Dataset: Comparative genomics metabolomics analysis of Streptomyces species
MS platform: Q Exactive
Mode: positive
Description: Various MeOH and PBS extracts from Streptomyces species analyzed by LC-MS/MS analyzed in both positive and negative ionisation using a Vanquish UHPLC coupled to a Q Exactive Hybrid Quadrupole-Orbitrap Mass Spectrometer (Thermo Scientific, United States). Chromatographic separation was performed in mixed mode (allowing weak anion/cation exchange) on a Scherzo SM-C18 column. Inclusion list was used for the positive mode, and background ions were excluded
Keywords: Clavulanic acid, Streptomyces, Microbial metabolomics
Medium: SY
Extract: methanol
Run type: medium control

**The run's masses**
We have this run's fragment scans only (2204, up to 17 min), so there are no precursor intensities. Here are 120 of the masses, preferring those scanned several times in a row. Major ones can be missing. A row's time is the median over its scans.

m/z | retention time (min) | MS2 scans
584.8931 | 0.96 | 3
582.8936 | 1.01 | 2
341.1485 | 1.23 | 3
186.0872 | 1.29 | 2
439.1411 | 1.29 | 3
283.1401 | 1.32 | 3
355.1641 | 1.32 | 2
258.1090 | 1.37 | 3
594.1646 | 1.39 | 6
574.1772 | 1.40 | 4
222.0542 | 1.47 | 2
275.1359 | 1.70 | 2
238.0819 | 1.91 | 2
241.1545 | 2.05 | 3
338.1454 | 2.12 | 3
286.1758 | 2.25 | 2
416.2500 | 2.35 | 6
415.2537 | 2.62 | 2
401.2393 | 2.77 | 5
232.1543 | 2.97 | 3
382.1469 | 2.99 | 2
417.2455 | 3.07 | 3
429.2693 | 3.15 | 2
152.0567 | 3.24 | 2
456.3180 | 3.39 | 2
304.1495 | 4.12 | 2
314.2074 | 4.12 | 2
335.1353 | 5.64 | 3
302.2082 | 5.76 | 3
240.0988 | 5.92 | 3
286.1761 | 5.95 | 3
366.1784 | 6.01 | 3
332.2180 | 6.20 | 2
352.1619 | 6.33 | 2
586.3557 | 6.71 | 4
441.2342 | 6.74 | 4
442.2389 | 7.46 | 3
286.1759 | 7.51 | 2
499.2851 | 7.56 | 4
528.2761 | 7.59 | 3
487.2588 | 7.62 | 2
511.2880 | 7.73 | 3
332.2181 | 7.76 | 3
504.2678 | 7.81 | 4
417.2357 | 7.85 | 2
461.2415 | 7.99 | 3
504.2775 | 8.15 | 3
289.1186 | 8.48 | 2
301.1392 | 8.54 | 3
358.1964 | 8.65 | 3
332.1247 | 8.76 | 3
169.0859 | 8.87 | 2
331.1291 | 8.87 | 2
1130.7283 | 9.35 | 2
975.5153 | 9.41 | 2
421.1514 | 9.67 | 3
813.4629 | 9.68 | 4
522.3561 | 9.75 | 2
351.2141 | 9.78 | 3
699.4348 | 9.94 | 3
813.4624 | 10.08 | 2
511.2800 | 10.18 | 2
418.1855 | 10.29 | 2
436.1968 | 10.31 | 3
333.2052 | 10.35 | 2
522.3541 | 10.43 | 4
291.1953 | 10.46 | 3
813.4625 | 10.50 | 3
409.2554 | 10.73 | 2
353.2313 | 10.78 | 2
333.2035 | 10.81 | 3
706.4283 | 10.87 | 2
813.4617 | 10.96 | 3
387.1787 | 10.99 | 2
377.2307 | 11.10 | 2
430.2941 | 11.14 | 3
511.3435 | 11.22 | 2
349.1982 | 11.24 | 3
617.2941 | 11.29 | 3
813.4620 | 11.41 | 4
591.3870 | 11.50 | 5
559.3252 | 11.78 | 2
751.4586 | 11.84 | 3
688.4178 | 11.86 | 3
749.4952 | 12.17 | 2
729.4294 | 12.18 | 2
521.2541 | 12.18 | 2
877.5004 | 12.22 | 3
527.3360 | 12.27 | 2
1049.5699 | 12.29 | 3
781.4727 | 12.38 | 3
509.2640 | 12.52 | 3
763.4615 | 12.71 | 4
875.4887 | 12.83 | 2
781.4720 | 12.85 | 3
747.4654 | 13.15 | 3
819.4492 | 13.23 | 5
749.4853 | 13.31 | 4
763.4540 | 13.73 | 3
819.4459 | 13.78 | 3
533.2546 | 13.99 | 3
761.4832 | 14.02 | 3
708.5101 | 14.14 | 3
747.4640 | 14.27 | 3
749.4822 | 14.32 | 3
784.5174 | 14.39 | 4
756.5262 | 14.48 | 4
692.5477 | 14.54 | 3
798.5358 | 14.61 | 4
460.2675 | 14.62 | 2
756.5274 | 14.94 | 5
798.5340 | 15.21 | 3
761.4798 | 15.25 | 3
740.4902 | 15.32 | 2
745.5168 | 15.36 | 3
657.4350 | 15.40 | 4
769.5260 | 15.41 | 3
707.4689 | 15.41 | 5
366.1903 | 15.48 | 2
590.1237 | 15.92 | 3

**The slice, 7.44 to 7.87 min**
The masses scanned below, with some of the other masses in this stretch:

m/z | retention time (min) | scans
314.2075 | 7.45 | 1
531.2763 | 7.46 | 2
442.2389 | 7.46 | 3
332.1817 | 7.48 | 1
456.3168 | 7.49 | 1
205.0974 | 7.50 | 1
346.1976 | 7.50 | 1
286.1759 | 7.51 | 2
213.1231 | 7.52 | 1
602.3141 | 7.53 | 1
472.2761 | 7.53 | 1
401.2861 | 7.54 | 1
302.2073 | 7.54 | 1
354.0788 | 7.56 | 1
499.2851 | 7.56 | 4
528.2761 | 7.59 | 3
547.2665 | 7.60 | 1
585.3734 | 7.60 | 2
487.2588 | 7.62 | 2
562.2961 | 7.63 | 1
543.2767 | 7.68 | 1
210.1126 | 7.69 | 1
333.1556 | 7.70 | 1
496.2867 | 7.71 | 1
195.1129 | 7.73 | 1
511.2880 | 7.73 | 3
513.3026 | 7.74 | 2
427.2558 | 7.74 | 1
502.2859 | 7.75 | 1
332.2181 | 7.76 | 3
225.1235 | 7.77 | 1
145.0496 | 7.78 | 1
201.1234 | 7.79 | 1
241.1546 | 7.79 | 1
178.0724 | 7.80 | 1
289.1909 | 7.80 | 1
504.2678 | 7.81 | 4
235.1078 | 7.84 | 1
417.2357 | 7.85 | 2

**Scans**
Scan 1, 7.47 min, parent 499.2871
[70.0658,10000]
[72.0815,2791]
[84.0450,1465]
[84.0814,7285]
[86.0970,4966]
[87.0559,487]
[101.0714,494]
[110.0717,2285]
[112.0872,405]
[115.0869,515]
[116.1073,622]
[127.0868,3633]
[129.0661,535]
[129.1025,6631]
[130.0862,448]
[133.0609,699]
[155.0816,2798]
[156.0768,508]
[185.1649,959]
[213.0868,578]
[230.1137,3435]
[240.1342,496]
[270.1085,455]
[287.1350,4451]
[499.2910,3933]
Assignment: Best ion formula, uncertain: C22H39N6O7+. The call may need more than this one scan.
Annotated peaks: 499.2910 C22H39N6O7+ precursor; 287.1350 C11H19N4O5+; 270.1085 C11H16N3O5+; 240.1342 C11H18N3O3+; 230.1137 C9H16N3O4+; 213.0868 C9H13N2O4+; 185.1649 C10H21N2O+; 156.0768 C6H10N3O2+; 155.0816 C7H11N2O2+; 133.0609 C4H9N2O3+; 130.0862 C6H12NO2+; 129.1025 C6H13N2O+; 129.0661 C5H9N2O2+; 127.0868 C6H11N2O+; 116.1073 C6H14NO+; 115.0869 C5H11N2O+; 112.0872 C5H10N3+; 110.0717 C5H8N3+; 101.0714 C4H9N2O+; 87.0559 C3H7N2O+; 86.0970 C5H12N+; 84.0814 C5H10N+; 84.0450 C4H6NO+; 72.0815 C4H10N+; 70.0658 C4H8N+

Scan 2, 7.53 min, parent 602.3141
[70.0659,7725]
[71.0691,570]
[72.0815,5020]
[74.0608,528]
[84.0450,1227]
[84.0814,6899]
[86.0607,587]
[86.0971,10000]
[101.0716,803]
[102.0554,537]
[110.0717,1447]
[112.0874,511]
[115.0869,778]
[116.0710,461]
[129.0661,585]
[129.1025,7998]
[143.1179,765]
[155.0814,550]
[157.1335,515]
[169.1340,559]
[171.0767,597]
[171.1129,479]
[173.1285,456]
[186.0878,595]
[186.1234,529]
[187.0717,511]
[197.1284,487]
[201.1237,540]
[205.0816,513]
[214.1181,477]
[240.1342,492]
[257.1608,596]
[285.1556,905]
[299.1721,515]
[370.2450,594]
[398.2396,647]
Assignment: Best ion formula, uncertain: C25H44N7O10+. The call may need more than this one scan.
Annotated peaks: 299.1721 C13H23N4O4+; 257.1608 C11H21N4O3+; 240.1342 C11H18N3O3+; 214.1181 C9H16N3O3+; 205.0816 C7H13N2O5+; 201.1237 C9H17N2O3+; 197.1284 C10H17N2O2+; 187.0717 C7H11N2O4+; 186.1234 C8H16N3O2+; 186.0878 C7H12N3O3+; 173.1285 C8H17N2O2+; 171.1129 C8H15N2O2+; 171.0767 C7H11N2O3+; 169.1340 C9H17N2O+; 157.1335 C8H17N2O+; 155.0814 C7H11N2O2+; 143.1179 C7H15N2O+; 129.1025 C6H13N2O+; 129.0661 C5H9N2O2+; 116.0710 C5H10NO2+; 115.0869 C5H11N2O+; 112.0874 C5H10N3+; 110.0717 C5H8N3+; 102.0554 C4H8NO2+; 101.0716 C4H9N2O+; 86.0971 C5H12N+; 86.0607 C4H8NO+; 84.0814 C5H10N+; 84.0450 C4H6NO+; 74.0608 C3H8NO+; 72.0815 C4H10N+; 70.0659 C4H8N+

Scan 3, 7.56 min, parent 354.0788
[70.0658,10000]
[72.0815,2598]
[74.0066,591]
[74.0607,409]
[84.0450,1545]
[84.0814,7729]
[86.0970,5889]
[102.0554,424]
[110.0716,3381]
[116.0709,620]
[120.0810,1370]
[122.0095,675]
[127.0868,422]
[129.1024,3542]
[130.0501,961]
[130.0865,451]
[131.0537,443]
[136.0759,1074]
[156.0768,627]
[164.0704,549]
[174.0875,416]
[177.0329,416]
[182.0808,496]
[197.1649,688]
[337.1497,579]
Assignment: Small ions: 136.0759 C8H10NO+, 130.0501 C5H8NO3+, 129.1024 C6H13N2O+, 120.0810 C8H10N+, 116.0709 C5H10NO2+, 110.0716 C5H8N3+, 86.0970 C5H12N+, 84.0814 C5H10N+, 84.0450 C4H6NO+, 72.0815 C4H10N+, 70.0658 C4H8N+. Often a marker: 110.0716 (histidine immonium), 86.0970 (leucine or isoleucine immonium), 84.0814 (lysine or pipecolate immonium); isomers are possible. Tentative formulas, best first: C11H20N3O6S2+, score 0.42.

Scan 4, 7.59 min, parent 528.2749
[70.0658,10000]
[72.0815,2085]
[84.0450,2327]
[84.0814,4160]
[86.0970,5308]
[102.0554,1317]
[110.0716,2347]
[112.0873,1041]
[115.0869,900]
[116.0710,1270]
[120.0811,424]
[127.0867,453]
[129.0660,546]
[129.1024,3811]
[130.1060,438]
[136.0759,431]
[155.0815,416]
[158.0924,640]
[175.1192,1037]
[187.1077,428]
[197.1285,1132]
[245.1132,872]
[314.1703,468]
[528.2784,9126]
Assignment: Small ions: 158.0924 C6H12N3O2+, 129.1024 C6H13N2O+, 129.0660 C5H9N2O2+, 116.0710 C5H10NO2+, 115.0869 C5H11N2O+, 112.0873 C5H10N3+, 110.0716 C5H8N3+, 102.0554 C4H8NO2+, 86.0970 C5H12N+, 84.0814 C5H10N+, 84.0450 C4H6NO+, 72.0815 C4H10N+, 70.0658 C4H8N+. Often a marker: 110.0716 (histidine immonium), 86.0970 (leucine or isoleucine immonium), 84.0814 (lysine or pipecolate immonium); isomers are possible. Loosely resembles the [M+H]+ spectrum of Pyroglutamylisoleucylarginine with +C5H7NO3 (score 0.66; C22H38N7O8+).

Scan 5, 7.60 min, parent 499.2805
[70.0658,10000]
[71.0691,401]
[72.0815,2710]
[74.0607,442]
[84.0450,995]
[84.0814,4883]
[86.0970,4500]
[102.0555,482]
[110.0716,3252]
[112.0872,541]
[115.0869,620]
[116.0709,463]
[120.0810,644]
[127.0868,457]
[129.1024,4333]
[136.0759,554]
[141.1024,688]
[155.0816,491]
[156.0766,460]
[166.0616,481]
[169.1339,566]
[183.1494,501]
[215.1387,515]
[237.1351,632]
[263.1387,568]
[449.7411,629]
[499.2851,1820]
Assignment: Small ions: 169.1339 C9H17N2O+, 141.1024 C7H13N2O+, 136.0759 C8H10NO+, 129.1024 C6H13N2O+, 120.0810 C8H10N+, 115.0869 C5H11N2O+, 112.0872 C5H10N3+, 110.0716 C5H8N3+, 86.0970 C5H12N+, 84.0814 C5H10N+, 84.0450 C4H6NO+, 72.0815 C4H10N+, 70.0658 C4H8N+. Often a marker: 110.0716 (histidine immonium), 86.0970 (leucine or isoleucine immonium), 84.0814 (lysine or pipecolate immonium); isomers are possible.

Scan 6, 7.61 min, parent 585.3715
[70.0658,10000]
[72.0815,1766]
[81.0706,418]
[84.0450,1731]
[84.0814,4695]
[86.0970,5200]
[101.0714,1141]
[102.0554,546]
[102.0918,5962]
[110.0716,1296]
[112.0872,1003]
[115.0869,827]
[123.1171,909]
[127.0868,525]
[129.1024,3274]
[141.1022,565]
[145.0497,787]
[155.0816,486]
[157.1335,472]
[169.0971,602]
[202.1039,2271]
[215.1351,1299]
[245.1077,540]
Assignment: Best ion formula, uncertain: C30H53N2O9+. This scan alone may not settle the call.
Annotated peaks: 245.1077 C17H13N2+; 169.0971 C8H13N2O2+; 157.1335 C8H17N2O+; 155.0816 C7H11N2O2+; 145.0497 C6H9O4+; 141.1022 C7H13N2O+; 129.1024 C6H13N2O+; 127.0868 C6H11N2O+; 123.1171 C9H15+; 115.0869 C5H11N2O+; 102.0918 C5H12NO+; 102.0554 C4H8NO2+; 101.0714 C4H9N2O+; 86.0970 C5H12N+; 84.0814 C5H10N+; 84.0450 C4H6NO+; 81.0706 C6H9+; 72.0815 C4H10N+; 70.0658 C4H8N+

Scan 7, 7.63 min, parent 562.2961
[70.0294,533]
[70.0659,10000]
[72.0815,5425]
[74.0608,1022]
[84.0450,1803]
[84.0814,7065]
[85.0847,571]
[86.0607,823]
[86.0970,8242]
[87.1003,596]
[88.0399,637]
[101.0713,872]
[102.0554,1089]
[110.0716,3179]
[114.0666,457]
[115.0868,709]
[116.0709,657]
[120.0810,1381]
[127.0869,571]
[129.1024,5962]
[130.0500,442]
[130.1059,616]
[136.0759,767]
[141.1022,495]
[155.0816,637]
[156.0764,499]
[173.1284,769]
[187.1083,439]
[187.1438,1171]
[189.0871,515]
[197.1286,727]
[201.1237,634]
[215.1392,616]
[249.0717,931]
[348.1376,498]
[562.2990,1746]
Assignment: Small ions: 155.0816 C7H11N2O2+, 136.0759 C8H10NO+, 129.1024 C6H13N2O+, 127.0869 C6H11N2O+, 120.0810 C8H10N+, 116.0709 C5H10NO2+, 115.0868 C5H11N2O+, 110.0716 C5H8N3+, 102.0554 C4H8NO2+, 101.0713 C4H9N2O+, 88.0399 C3H6NO2+, 86.0970 C5H12N+, 86.0607 C4H8NO+, 84.0814 C5H10N+, 84.0450 C4H6NO+, 74.0608 C3H8NO+, 72.0815 C4H10N+, 70.0659 C4H8N+, 70.0294 C3H4NO+. Often a marker: 110.0716 (histidine immonium), 86.0970 (leucine or isoleucine immonium), 84.0814 (lysine or pipecolate immonium); isomers are possible. Tentative formulas, best first: C25H44N3O11+, score 0.09.

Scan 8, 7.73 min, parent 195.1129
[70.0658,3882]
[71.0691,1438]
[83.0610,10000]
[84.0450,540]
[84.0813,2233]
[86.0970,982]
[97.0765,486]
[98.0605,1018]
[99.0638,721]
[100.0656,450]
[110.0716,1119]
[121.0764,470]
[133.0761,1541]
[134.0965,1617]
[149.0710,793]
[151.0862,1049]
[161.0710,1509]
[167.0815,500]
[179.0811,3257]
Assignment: Best ion formula, uncertain: C10H15N2O2+.
Annotated peaks: 179.0811 C9H11N2O2+ (CH4 lost); 167.0815 C8H11N2O2+ (C2H4 lost); 161.0710 C9H9N2O+; 151.0862 C8H11N2O+ (C2H4O lost); 149.0710 C8H9N2O+ (C2H6O lost); 134.0965 C9H12N+ (CH3NO2 lost); 133.0761 C8H9N2+ (C2H6O2 lost); 121.0764 C7H9N2+ (C3H6O2 lost); 98.0605 C5H8NO+ (C5H7NO lost); 97.0765 C5H9N2+ (C5H6O2 lost); 86.0970 C5H12N+; 84.0813 C5H10N+; 84.0450 C4H6NO+; 83.0610 C4H7N2+; 70.0658 C4H8N+

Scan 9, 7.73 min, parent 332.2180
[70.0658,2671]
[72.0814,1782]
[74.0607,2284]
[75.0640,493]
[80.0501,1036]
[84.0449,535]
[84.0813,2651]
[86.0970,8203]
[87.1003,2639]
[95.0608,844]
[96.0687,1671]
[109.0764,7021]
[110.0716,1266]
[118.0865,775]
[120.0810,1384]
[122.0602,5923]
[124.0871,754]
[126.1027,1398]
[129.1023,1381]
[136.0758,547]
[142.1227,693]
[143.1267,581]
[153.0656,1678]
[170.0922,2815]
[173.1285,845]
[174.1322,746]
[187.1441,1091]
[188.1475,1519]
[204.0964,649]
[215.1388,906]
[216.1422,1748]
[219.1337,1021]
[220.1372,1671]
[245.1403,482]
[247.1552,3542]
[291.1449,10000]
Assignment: Likely formula C15H29N3O5 ([M+H]+, ion C15H30N3O5+). This scan alone may not settle the call.
Annotated peaks: 247.1552 C12H23O5+ (C3H7N3 lost); 219.1337 C9H19N2O4+; 215.1388 C10H19N2O3+; 187.1441 C9H19N2O2+; 173.1285 C8H17N2O2+; 170.0922 C7H12N3O2+; 153.0656 C7H9N2O2+; 142.1227 C8H16NO+; 136.0758 C8H10NO+; 129.1023 C6H13N2O+; 126.1027 C6H12N3+; 124.0871 C6H10N3+; 122.0602 C7H8NO+; 120.0810 C8H10N+; 118.0865 C5H12NO2+; 110.0716 C5H8N3+; 109.0764 C6H9N2+; 95.0608 C5H7N2+; 86.0970 C5H12N+; 84.0813 C5H10N+; 84.0449 C4H6NO+; 80.0501 C5H6N+; 74.0607 C3H8NO+; 72.0814 C4H10N+; 70.0658 C4H8N+
Possible structures for C15H29N3O5 [M+H]+ (probability): Thr-Val-Ile, CCC(C)C(NC(=O)C(NC(=O)C(N)C(C)O)C(C)C)C(=O)O 11%; Ile-Thr-Val, CCC(C)C(N)C(=O)NC(C(=O)NC(C(=O)O)C(C)C)C(C)O 5%; Leu-Thr-Val, CC(C)CC(N)C(=O)NC(C(=O)NC(C(=O)O)C(C)C)C(C)O 5%; something else 79%

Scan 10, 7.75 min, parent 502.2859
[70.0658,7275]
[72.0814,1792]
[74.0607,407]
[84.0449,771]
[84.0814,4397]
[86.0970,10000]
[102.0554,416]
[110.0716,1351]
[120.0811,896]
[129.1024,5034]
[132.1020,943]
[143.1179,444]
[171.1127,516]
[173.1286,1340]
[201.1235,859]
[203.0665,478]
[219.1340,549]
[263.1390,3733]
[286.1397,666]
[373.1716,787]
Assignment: Small ions: 173.1286 C8H17N2O2+, 132.1020 C6H14NO2+, 129.1024 C6H13N2O+, 120.0811 C8H10N+, 110.0716 C5H8N3+, 86.0970 C5H12N+, 84.0814 C5H10N+, 84.0449 C4H6NO+, 72.0814 C4H10N+, 70.0658 C4H8N+. Often a marker: 86.0970 (leucine or isoleucine immonium), 84.0814 (lysine or pipecolate immonium), 70.0658 (proline immonium); isomers are possible.

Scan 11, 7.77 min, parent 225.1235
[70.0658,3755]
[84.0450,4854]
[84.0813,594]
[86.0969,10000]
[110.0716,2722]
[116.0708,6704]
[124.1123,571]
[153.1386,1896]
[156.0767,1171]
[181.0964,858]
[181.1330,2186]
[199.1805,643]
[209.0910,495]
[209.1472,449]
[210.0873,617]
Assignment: Ion formula C11H17N2O3+; adduct and structure open. Likely class: Carboxylic acids and derivatives.
Annotated peaks: 181.1330 C10H17N2O+ (CO2 lost); 153.1386 C9H17N2+ (C2O3 lost); 124.1123 C8H14N+; 116.0708 C5H10NO2+; 86.0969 C5H12N+; 84.0813 C5H10N+; 84.0450 C4H6NO+; 70.0658 C4H8N+

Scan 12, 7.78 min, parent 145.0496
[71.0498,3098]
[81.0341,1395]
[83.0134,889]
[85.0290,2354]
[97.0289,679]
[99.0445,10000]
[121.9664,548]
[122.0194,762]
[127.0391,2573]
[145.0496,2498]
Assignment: Ion formula C6H9O4+; adduct and structure open.
Annotated peaks: 145.0496 C6H9O4+ precursor; 127.0391 C6H7O3+ (H2O lost); 99.0445 C5H7O2+ (CH2O2 lost); 97.0289 C5H5O2+ (CH4O2 lost); 85.0290 C4H5O2+ (C2H4O2 lost); 83.0134 C4H3O2+ (C2H6O2 lost); 81.0341 C5H5O+ (CH2O2 + H2O lost); 71.0498 C4H7O+ (C2H2O3 lost)

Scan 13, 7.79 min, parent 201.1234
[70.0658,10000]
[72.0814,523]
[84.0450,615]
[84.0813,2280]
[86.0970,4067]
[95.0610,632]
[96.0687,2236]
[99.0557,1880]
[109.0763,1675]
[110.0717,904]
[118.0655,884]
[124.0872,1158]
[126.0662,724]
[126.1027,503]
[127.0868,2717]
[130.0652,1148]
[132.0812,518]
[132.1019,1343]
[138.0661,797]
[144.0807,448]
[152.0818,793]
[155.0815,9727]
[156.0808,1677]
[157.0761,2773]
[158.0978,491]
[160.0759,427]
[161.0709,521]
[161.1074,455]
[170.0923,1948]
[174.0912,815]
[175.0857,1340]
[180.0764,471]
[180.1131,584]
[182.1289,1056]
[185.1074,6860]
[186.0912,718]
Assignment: Best ion formula, uncertain: C9H17N2O3+. Likely class: Carboxylic acids and derivatives.
Annotated peaks: 155.0815 C7H11N2O2+ (C2H6O lost); 132.1019 C6H14NO2+ (C3H3NO lost); 130.0652 C9H8N+; 127.0868 C6H11N2O+ (C3H6O2 lost); 118.0655 C8H8N+; 109.0763 C6H9N2+ (C3H8O3 lost); 99.0557 C4H7N2O+; 95.0610 C5H7N2+; 86.0970 C5H12N+; 84.0813 C5H10N+; 84.0450 C4H6NO+; 72.0814 C4H10N+; 70.0658 C4H8N+

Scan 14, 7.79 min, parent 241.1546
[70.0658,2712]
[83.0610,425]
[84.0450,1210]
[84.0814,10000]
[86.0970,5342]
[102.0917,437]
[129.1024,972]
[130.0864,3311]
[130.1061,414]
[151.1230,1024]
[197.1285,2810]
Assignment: Best ion formula, uncertain: C12H21N2O3+. This ion alone may not settle the call.
Annotated peaks: 197.1285 C10H17N2O2+ (C2H4O lost); 151.1230 C9H15N2+ (C3H6O3 lost); 130.0864 C6H12NO2+; 129.1024 C6H13N2O+; 102.0917 C5H12NO+; 86.0970 C5H12N+; 84.0814 C5H10N+; 84.0450 C4H6NO+; 83.0610 C4H7N2+; 70.0658 C4H8N+

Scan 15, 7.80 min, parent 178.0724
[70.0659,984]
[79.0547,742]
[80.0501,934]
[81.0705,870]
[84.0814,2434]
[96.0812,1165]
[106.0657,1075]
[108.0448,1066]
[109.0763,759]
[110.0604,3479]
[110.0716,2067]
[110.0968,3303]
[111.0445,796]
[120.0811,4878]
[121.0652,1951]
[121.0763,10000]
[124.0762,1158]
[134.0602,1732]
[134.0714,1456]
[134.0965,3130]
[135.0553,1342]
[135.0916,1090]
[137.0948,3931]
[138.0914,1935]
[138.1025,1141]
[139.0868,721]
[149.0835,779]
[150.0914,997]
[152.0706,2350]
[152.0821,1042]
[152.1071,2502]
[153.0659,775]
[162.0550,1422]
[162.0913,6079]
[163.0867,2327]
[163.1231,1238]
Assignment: Small ions: 139.0868 C7H11N2O+, 134.0714 C7H8N3+, 124.0762 C7H10NO+, 121.0763 C7H9N2+, 121.0652 C8H9O+, 120.0811 C8H10N+, 111.0445 C6H7O2+, 110.0716 C5H8N3+, 110.0604 C6H8NO+, 109.0763 C6H9N2+, 108.0448 C6H6NO+, 106.0657 C7H8N+, 70.0659 C4H8N+. Often a marker: 120.0811 (phenylalanine immonium), 110.0716 (histidine immonium); isomers are possible.

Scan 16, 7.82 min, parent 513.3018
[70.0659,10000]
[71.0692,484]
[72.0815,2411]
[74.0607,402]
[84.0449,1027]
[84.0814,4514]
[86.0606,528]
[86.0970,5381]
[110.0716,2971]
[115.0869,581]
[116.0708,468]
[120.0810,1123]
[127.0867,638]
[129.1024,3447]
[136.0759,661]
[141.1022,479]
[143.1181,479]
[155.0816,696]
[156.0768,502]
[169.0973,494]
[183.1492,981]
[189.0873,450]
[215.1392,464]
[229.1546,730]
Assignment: Best ion formula, uncertain: C23H41N6O7+. This scan alone may not settle the call.
Annotated peaks: 229.1546 C11H21N2O3+; 215.1392 C10H19N2O3+; 189.0873 C7H13N2O4+; 183.1492 C10H19N2O+; 169.0973 C8H13N2O2+; 156.0768 C6H10N3O2+; 155.0816 C7H11N2O2+; 143.1181 C7H15N2O+; 141.1022 C7H13N2O+; 136.0759 C8H10NO+; 129.1024 C6H13N2O+; 127.0867 C6H11N2O+; 120.0810 C8H10N+; 116.0708 C5H10NO2+; 115.0869 C5H11N2O+; 110.0716 C5H8N3+; 86.0970 C5H12N+; 86.0606 C4H8NO+; 84.0814 C5H10N+; 84.0449 C4H6NO+; 74.0607 C3H8NO+; 72.0815 C4H10N+; 70.0659 C4H8N+

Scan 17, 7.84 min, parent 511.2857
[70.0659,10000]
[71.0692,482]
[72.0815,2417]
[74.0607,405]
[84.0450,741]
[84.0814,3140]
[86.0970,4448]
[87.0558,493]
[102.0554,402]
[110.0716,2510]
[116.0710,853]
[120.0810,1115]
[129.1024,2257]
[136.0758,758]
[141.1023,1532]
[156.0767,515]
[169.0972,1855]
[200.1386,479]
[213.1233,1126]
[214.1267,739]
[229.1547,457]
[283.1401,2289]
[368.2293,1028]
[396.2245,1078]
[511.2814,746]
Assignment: Best ion formula, uncertain: C23H39N6O7+. This scan alone may not settle the call.
Annotated peaks: 396.2245 C18H30N5O5+; 368.2293 C17H30N5O4+; 283.1401 C12H19N4O4+; 229.1547 C11H21N2O3+; 213.1233 C10H17N2O3+; 169.0972 C8H13N2O2+; 156.0767 C6H10N3O2+; 141.1023 C7H13N2O+; 136.0758 C8H10NO+; 129.1024 C6H13N2O+; 120.0810 C8H10N+; 116.0710 C5H10NO2+; 110.0716 C5H8N3+; 102.0554 C4H8NO2+; 87.0558 C3H7N2O+; 86.0970 C5H12N+; 84.0814 C5H10N+; 84.0450 C4H6NO+; 74.0607 C3H8NO+; 72.0815 C4H10N+; 70.0659 C4H8N+

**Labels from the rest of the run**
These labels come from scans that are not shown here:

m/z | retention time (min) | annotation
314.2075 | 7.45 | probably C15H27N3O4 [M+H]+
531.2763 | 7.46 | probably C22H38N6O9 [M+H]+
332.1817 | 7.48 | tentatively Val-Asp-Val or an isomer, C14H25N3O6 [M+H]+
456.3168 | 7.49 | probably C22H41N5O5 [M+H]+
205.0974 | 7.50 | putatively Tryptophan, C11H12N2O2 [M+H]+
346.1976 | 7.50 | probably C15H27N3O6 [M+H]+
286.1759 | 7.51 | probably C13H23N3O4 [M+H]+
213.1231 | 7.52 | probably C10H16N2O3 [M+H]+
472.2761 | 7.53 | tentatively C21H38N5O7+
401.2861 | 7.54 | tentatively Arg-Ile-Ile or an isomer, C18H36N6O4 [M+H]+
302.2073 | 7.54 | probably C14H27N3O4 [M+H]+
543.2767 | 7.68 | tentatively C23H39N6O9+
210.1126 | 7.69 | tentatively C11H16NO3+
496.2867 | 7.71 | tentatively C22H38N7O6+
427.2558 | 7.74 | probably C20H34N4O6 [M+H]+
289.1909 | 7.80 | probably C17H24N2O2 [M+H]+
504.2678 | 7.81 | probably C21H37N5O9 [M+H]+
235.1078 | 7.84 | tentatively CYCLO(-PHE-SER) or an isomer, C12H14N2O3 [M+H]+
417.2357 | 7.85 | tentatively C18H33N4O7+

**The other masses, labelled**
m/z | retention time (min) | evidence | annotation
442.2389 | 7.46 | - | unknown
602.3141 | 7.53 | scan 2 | tentatively C25H44N7O10+
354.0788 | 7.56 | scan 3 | unknown
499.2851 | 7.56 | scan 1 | tentatively C22H39N6O7+
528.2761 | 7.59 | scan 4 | unknown
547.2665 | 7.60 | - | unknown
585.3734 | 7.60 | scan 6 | tentatively C30H53N2O9+
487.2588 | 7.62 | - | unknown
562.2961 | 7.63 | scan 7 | unknown
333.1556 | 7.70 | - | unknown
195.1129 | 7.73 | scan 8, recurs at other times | tentatively C10H15N2O2+ (perhaps background, or a peak's tail)
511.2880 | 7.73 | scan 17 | tentatively C23H39N6O7+
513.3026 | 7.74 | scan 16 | tentatively C23H41N6O7+
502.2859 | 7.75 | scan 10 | unknown
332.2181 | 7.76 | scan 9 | probably C15H29N3O5 [M+H]+
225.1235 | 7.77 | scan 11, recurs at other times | C11H17N2O3+ (perhaps background, or a peak's tail)
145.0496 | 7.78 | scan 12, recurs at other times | C6H9O4+ (perhaps background, or a peak's tail)
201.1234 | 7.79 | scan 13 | tentatively C9H17N2O3+
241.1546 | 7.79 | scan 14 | tentatively C12H21N2O3+
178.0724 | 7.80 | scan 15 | unknown